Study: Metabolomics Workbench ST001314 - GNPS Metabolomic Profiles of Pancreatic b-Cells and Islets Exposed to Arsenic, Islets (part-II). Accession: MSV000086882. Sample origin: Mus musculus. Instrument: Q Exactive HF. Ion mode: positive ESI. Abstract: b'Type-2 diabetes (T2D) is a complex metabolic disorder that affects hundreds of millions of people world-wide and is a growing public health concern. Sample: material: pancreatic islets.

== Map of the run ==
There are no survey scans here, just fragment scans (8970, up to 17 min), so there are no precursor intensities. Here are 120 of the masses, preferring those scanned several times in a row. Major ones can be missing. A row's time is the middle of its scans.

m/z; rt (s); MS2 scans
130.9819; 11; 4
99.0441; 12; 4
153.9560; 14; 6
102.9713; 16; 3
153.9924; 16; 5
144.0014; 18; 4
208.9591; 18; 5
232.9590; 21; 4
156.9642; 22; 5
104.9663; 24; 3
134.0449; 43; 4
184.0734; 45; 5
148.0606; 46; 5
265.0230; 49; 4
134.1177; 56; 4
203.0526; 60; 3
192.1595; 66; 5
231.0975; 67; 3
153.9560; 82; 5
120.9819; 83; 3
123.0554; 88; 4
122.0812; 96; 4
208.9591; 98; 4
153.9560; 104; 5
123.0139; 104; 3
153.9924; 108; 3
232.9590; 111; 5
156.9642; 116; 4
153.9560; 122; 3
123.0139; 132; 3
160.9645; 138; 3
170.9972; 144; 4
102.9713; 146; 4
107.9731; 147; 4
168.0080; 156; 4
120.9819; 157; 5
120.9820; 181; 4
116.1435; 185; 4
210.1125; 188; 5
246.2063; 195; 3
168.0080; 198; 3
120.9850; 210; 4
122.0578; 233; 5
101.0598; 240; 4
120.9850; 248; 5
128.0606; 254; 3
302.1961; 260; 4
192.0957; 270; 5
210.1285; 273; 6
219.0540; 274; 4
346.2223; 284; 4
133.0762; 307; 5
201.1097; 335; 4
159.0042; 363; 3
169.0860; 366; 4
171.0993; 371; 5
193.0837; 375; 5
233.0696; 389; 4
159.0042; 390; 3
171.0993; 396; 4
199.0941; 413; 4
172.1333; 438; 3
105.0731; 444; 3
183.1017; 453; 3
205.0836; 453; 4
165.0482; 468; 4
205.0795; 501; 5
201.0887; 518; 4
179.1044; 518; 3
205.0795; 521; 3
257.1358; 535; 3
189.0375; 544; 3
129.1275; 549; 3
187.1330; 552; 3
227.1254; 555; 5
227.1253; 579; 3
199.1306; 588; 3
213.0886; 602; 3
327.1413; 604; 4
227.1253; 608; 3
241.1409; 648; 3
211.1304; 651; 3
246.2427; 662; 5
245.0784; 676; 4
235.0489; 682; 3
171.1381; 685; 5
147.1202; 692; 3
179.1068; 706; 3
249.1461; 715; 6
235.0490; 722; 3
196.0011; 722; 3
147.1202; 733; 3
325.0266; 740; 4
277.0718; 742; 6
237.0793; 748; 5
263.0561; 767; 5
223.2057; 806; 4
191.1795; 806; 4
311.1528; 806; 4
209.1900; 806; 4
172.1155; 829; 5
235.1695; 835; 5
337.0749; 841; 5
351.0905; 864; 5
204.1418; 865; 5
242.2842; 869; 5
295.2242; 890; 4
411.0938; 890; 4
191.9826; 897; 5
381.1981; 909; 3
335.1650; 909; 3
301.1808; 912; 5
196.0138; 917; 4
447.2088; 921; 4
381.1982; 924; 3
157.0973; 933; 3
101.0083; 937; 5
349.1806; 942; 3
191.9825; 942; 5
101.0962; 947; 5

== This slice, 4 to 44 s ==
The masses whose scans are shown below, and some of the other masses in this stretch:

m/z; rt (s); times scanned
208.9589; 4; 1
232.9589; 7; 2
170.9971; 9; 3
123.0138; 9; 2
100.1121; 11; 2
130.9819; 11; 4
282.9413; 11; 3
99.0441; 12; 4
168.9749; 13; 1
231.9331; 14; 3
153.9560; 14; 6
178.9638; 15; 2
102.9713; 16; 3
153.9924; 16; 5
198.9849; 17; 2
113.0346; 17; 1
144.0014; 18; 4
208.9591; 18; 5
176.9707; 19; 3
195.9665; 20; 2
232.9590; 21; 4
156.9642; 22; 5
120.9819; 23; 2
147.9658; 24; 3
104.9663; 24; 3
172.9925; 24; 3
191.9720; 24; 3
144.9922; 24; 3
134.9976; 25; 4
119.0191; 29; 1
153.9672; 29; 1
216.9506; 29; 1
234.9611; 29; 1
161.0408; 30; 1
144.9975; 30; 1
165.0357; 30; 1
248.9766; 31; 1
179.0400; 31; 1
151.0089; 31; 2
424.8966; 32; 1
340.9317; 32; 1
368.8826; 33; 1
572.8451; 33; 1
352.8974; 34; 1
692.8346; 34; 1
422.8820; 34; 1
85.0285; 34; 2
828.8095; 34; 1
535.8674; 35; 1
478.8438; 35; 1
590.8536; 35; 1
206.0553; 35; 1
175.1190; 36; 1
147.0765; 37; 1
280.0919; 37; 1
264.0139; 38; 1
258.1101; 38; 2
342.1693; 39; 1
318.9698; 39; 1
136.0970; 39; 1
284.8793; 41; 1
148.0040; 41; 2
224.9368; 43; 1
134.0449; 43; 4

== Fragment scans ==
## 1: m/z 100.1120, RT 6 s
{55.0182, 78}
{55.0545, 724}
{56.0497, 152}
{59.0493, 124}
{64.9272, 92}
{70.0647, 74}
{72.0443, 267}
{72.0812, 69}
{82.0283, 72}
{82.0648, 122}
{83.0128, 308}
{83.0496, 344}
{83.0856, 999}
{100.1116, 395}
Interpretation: Ion C6H14N+, likely [M+H]+ of C6H13N; structure open. (p = 0.98). Likely class: Organonitrogen compounds.
Structure candidates for C6H13N [M+H]+, most likely first:
  Cyclohexylamine, NC1CCCCC1 0.40
  none of these 0.60
Fragment ions:
  55.0545 C4H7+
  56.0497 C3H6N+
  70.0647 C4H8N+
  72.0812 C4H10N+
  83.0856 C6H11+
  100.1116 precursor

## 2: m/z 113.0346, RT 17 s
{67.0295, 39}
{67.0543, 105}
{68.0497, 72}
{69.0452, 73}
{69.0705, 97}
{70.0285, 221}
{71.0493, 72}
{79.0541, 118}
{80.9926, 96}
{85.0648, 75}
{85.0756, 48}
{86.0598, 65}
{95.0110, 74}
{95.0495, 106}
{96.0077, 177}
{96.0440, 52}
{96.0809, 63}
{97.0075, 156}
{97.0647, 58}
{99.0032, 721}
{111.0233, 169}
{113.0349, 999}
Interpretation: Ion C4H5N2O2+, likely [M+H]+ of C4H4N2O2; structure open.

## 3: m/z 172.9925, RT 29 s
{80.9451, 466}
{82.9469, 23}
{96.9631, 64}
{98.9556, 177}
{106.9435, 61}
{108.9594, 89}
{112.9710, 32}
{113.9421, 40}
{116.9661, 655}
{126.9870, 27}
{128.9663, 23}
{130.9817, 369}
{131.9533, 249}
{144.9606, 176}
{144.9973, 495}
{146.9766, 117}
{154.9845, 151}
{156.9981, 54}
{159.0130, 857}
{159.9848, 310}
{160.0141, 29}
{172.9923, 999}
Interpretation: Reads as inorganic or metal-containing ion. (p = 0.80)

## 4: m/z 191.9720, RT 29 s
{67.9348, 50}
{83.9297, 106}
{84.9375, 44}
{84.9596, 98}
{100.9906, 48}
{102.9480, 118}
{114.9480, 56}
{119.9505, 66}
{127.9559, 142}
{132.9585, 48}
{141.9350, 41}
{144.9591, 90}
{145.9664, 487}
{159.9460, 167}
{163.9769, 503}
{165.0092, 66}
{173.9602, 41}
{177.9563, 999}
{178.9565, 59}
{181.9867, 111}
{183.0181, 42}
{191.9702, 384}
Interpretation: Reads as inorganic or metal-containing ion. (p = 0.80)

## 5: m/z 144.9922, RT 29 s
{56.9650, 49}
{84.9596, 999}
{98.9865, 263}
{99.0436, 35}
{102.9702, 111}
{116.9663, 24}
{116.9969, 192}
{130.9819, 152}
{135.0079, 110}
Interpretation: Reads as inorganic or metal-containing ion. (p = 0.80)

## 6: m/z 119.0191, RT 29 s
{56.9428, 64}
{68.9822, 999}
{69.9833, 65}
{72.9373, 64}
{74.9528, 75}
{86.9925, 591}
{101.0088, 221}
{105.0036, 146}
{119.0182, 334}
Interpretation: Reads as magnesium adduct ion (MgC2H7O4+). (p = 0.95)

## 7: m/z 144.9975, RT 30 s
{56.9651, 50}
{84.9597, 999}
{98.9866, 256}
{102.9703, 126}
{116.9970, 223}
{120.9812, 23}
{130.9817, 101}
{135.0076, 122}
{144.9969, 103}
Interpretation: Reads as inorganic or metal-containing ion. (p = 0.80)

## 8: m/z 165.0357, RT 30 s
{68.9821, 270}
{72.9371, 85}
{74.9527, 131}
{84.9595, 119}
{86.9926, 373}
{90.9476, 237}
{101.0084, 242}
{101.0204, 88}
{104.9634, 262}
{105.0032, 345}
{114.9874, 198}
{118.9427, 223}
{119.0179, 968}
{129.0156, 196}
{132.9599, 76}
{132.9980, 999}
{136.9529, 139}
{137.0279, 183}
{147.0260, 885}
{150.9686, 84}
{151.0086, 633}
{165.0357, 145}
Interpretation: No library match. No formula scored well. Precursor loses H2O to 147.0260, 2 H2O to 129.0156.

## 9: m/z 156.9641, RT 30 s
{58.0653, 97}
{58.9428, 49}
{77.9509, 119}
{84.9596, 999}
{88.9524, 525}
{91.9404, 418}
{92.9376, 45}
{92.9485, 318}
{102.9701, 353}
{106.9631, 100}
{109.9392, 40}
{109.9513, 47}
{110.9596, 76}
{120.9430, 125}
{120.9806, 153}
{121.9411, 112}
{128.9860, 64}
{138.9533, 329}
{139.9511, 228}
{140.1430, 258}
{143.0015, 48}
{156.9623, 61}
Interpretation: Reads as inorganic or metal-containing ion. (p = 0.80)

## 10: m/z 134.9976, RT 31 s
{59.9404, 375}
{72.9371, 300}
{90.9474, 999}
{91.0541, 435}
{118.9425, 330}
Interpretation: Reads as inorganic or metal-containing ion. (p = 0.65)

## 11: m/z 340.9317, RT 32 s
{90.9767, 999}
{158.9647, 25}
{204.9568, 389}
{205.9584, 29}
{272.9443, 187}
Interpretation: Reads as inorganic or metal-containing ion. (p = 0.80)

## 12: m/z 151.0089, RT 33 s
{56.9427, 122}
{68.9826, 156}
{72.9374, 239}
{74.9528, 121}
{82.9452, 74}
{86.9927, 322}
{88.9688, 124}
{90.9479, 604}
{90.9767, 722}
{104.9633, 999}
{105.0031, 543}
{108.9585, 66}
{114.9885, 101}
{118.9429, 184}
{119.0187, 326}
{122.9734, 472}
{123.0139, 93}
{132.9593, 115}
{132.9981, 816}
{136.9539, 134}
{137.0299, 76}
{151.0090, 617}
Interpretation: Reads as inorganic or metal-containing ion. (p = 0.80)

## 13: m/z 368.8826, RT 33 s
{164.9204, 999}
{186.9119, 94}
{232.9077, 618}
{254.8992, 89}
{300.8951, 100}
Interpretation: Reads as inorganic or metal-containing ion. (p = 0.80)

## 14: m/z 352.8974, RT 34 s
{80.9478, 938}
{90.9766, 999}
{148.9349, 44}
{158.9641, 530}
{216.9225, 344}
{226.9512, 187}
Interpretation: Reads as inorganic or metal-containing ion. (p = 0.80)

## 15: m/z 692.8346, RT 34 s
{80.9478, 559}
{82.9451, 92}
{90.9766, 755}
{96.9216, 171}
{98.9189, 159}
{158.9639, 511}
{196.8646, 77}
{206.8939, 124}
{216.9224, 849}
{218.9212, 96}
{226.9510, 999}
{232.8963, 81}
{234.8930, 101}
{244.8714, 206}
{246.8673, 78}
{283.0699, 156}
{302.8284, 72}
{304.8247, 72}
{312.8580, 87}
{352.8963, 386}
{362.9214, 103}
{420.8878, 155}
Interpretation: Reads as inorganic or metal-containing ion. (p = 0.80)

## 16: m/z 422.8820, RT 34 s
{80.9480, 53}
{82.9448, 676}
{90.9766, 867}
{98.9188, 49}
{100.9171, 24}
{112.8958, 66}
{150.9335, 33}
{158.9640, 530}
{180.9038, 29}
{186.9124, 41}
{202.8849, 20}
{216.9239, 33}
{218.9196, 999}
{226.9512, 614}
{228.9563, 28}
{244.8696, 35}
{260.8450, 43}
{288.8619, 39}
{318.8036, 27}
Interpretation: Reads as inorganic or metal-containing ion. (p = 0.80)

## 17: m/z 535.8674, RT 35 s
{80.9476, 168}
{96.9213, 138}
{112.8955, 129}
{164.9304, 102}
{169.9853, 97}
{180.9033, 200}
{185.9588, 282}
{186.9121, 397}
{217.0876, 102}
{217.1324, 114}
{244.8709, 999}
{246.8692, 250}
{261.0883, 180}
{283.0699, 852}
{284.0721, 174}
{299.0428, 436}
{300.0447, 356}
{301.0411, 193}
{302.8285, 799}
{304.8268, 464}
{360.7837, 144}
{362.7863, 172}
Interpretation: Reads as inorganic or metal-containing ion. (p = 0.65)

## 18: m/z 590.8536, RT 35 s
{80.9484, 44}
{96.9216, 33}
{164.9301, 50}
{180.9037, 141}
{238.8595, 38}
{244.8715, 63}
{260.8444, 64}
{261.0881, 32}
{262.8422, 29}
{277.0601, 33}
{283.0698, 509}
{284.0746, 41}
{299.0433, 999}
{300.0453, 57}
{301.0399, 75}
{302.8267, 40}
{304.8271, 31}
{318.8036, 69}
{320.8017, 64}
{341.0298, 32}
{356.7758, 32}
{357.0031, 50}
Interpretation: Reads as inorganic or metal-containing ion. (p = 0.65)

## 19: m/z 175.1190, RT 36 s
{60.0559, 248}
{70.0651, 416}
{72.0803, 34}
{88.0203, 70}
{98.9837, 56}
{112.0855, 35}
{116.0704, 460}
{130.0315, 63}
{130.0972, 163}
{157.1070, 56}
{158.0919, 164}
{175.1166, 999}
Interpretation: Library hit: Arginine; C6H14N4O2; [M+H]+; N=C(N)NCCCC(N)C(=O)O.
Fragment ions:
  70.0651 C4H8N+
  72.0803 C4H10N+
  116.0704 C5H10NO2+ (*CCCC(N)C(=O)O)
  130.0972 C5H12N3O+
  158.0919 C6H12N3O2+

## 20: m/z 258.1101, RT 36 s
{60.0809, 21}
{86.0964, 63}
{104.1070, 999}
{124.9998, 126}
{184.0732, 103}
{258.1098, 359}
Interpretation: Neutral formula C8H20NO6P ([M+H]+); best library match Glycero-3-phosphocholine, SMILES C[N+](C)(C)CCOP(=O)([O-])OCC(O)CO. (Glycerophospholipids).
Fragment ions:
  60.0809 C3H10N+
  86.0964 C5H12N+
  104.1070 C5H14NO+
  124.9998 C2H6O4P+
  184.0732 C5H15NO4P+
  258.1098 precursor

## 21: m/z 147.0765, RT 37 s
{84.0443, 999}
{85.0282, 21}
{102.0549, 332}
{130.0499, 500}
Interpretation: [M+H]+ of Glutamine (C5H10N2O3); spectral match. NC(=O)CCC(N)C(=O)O.
Fragment ions:
  84.0443 C4H6NO+
  85.0282 C4H5O2+
  102.0549 C4H8NO2+
  130.0499 C5H8NO3+

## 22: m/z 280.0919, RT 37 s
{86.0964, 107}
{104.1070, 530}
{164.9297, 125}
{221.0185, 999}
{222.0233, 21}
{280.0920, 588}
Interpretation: Appears at about the same time as scan 20, and together they fit one molecule, C8H20NO6P, as [M+H]+ there and [M+Na]+ here. Best structure, with high confidence: Glycero-3-phosphocholine, C[N+](C)(C)CCOP(=O)([O-])OCC(O)CO (C8H20NO6P, [M+Na]+). (p = 0.97). Likely class: Glycerophospholipids.
Structure candidates for C8H20NO6P [M+Na]+, most likely first:
  Glycero-3-phosphocholine, C[N+](C)(C)CCOP(=O)([O-])OCC(O)CO 0.97
  none of these 0.03
Fragment ions:
  86.0964 C5H12N+
  104.1070 C5H14NO+ choline
  221.0185 C5H11NaO6P+ (*CCOP(=O)([O-])OCC(O)CO)
  280.0920 precursor

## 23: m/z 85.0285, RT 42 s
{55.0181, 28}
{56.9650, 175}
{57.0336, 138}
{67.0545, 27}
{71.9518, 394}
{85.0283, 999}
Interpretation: Composition C4H5O2+; not identified further. This scan alone may not settle the call.

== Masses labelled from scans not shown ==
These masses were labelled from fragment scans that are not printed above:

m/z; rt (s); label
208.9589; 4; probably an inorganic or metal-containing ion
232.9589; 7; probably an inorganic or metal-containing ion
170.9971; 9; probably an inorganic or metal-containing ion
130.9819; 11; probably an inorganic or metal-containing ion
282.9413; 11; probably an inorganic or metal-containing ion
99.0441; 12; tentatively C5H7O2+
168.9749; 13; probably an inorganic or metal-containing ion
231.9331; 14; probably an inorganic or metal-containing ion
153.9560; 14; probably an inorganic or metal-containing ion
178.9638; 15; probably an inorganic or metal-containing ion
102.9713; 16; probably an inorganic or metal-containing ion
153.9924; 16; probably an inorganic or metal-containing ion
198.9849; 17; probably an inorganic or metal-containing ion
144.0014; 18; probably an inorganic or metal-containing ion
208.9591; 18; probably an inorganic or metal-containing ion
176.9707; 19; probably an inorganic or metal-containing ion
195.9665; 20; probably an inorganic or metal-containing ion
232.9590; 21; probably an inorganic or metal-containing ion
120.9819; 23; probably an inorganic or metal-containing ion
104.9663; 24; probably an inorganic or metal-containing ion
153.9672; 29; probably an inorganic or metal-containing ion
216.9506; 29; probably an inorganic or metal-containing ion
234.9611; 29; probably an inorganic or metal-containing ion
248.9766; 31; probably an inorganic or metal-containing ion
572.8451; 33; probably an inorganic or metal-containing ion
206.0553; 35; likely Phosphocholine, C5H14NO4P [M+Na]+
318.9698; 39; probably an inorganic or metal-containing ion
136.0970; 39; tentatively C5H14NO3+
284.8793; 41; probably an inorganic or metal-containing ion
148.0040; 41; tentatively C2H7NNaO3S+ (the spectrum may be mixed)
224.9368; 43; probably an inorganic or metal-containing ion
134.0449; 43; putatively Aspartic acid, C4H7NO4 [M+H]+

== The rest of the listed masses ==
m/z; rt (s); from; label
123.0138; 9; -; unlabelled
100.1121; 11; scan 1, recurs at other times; probably C6H13N [M+H]+ (perhaps background, or a peak's tail)
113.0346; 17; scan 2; probably C4H4N2O2 [M+H]+
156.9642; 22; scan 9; probably an inorganic or metal-containing ion
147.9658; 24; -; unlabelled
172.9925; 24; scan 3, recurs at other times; probably an inorganic or metal-containing ion (perhaps background, or a peak's tail)
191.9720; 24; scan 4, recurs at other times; probably an inorganic or metal-containing ion (perhaps background, or a peak's tail)
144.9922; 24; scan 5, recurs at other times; probably an inorganic or metal-containing ion (perhaps background, or a peak's tail)
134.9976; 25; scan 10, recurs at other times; probably an inorganic or metal-containing ion (perhaps background, or a peak's tail)
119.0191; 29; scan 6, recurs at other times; probably a magnesium adduct ion (perhaps background, or a peak's tail)
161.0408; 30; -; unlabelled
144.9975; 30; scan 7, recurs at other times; probably an inorganic or metal-containing ion (perhaps background, or a peak's tail)
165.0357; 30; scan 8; unlabelled
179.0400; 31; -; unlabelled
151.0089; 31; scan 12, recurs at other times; probably an inorganic or metal-containing ion (perhaps background, or a peak's tail)
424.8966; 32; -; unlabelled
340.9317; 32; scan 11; probably an inorganic or metal-containing ion
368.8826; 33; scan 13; probably an inorganic or metal-containing ion
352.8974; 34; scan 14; probably an inorganic or metal-containing ion
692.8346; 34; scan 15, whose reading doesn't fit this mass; unlabelled
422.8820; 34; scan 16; probably an inorganic or metal-containing ion
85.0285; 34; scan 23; probably C4H5O2+
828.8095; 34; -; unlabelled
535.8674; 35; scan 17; probably an inorganic or metal-containing ion
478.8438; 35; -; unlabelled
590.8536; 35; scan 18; probably an inorganic or metal-containing ion
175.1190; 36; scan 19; putatively Arginine, C6H14N4O2 [M+H]+
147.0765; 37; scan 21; putatively Glutamine, C5H10N2O3 [M+H]+
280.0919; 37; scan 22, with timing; probably [M+Na]+ of the molecule that gives 258.1101 (putatively Glycero-3-phosphocholine)
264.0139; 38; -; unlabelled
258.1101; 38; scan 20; putatively Glycero-3-phosphocholine, C8H20NO6P [M+H]+
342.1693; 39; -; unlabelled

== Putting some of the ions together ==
- At 38 s, 2 masses probably come from one molecule, putatively Glycero-3-phosphocholine (C8H20NO6P): 258.1101 [M+H]+ and 280.0919 [M+Na]+.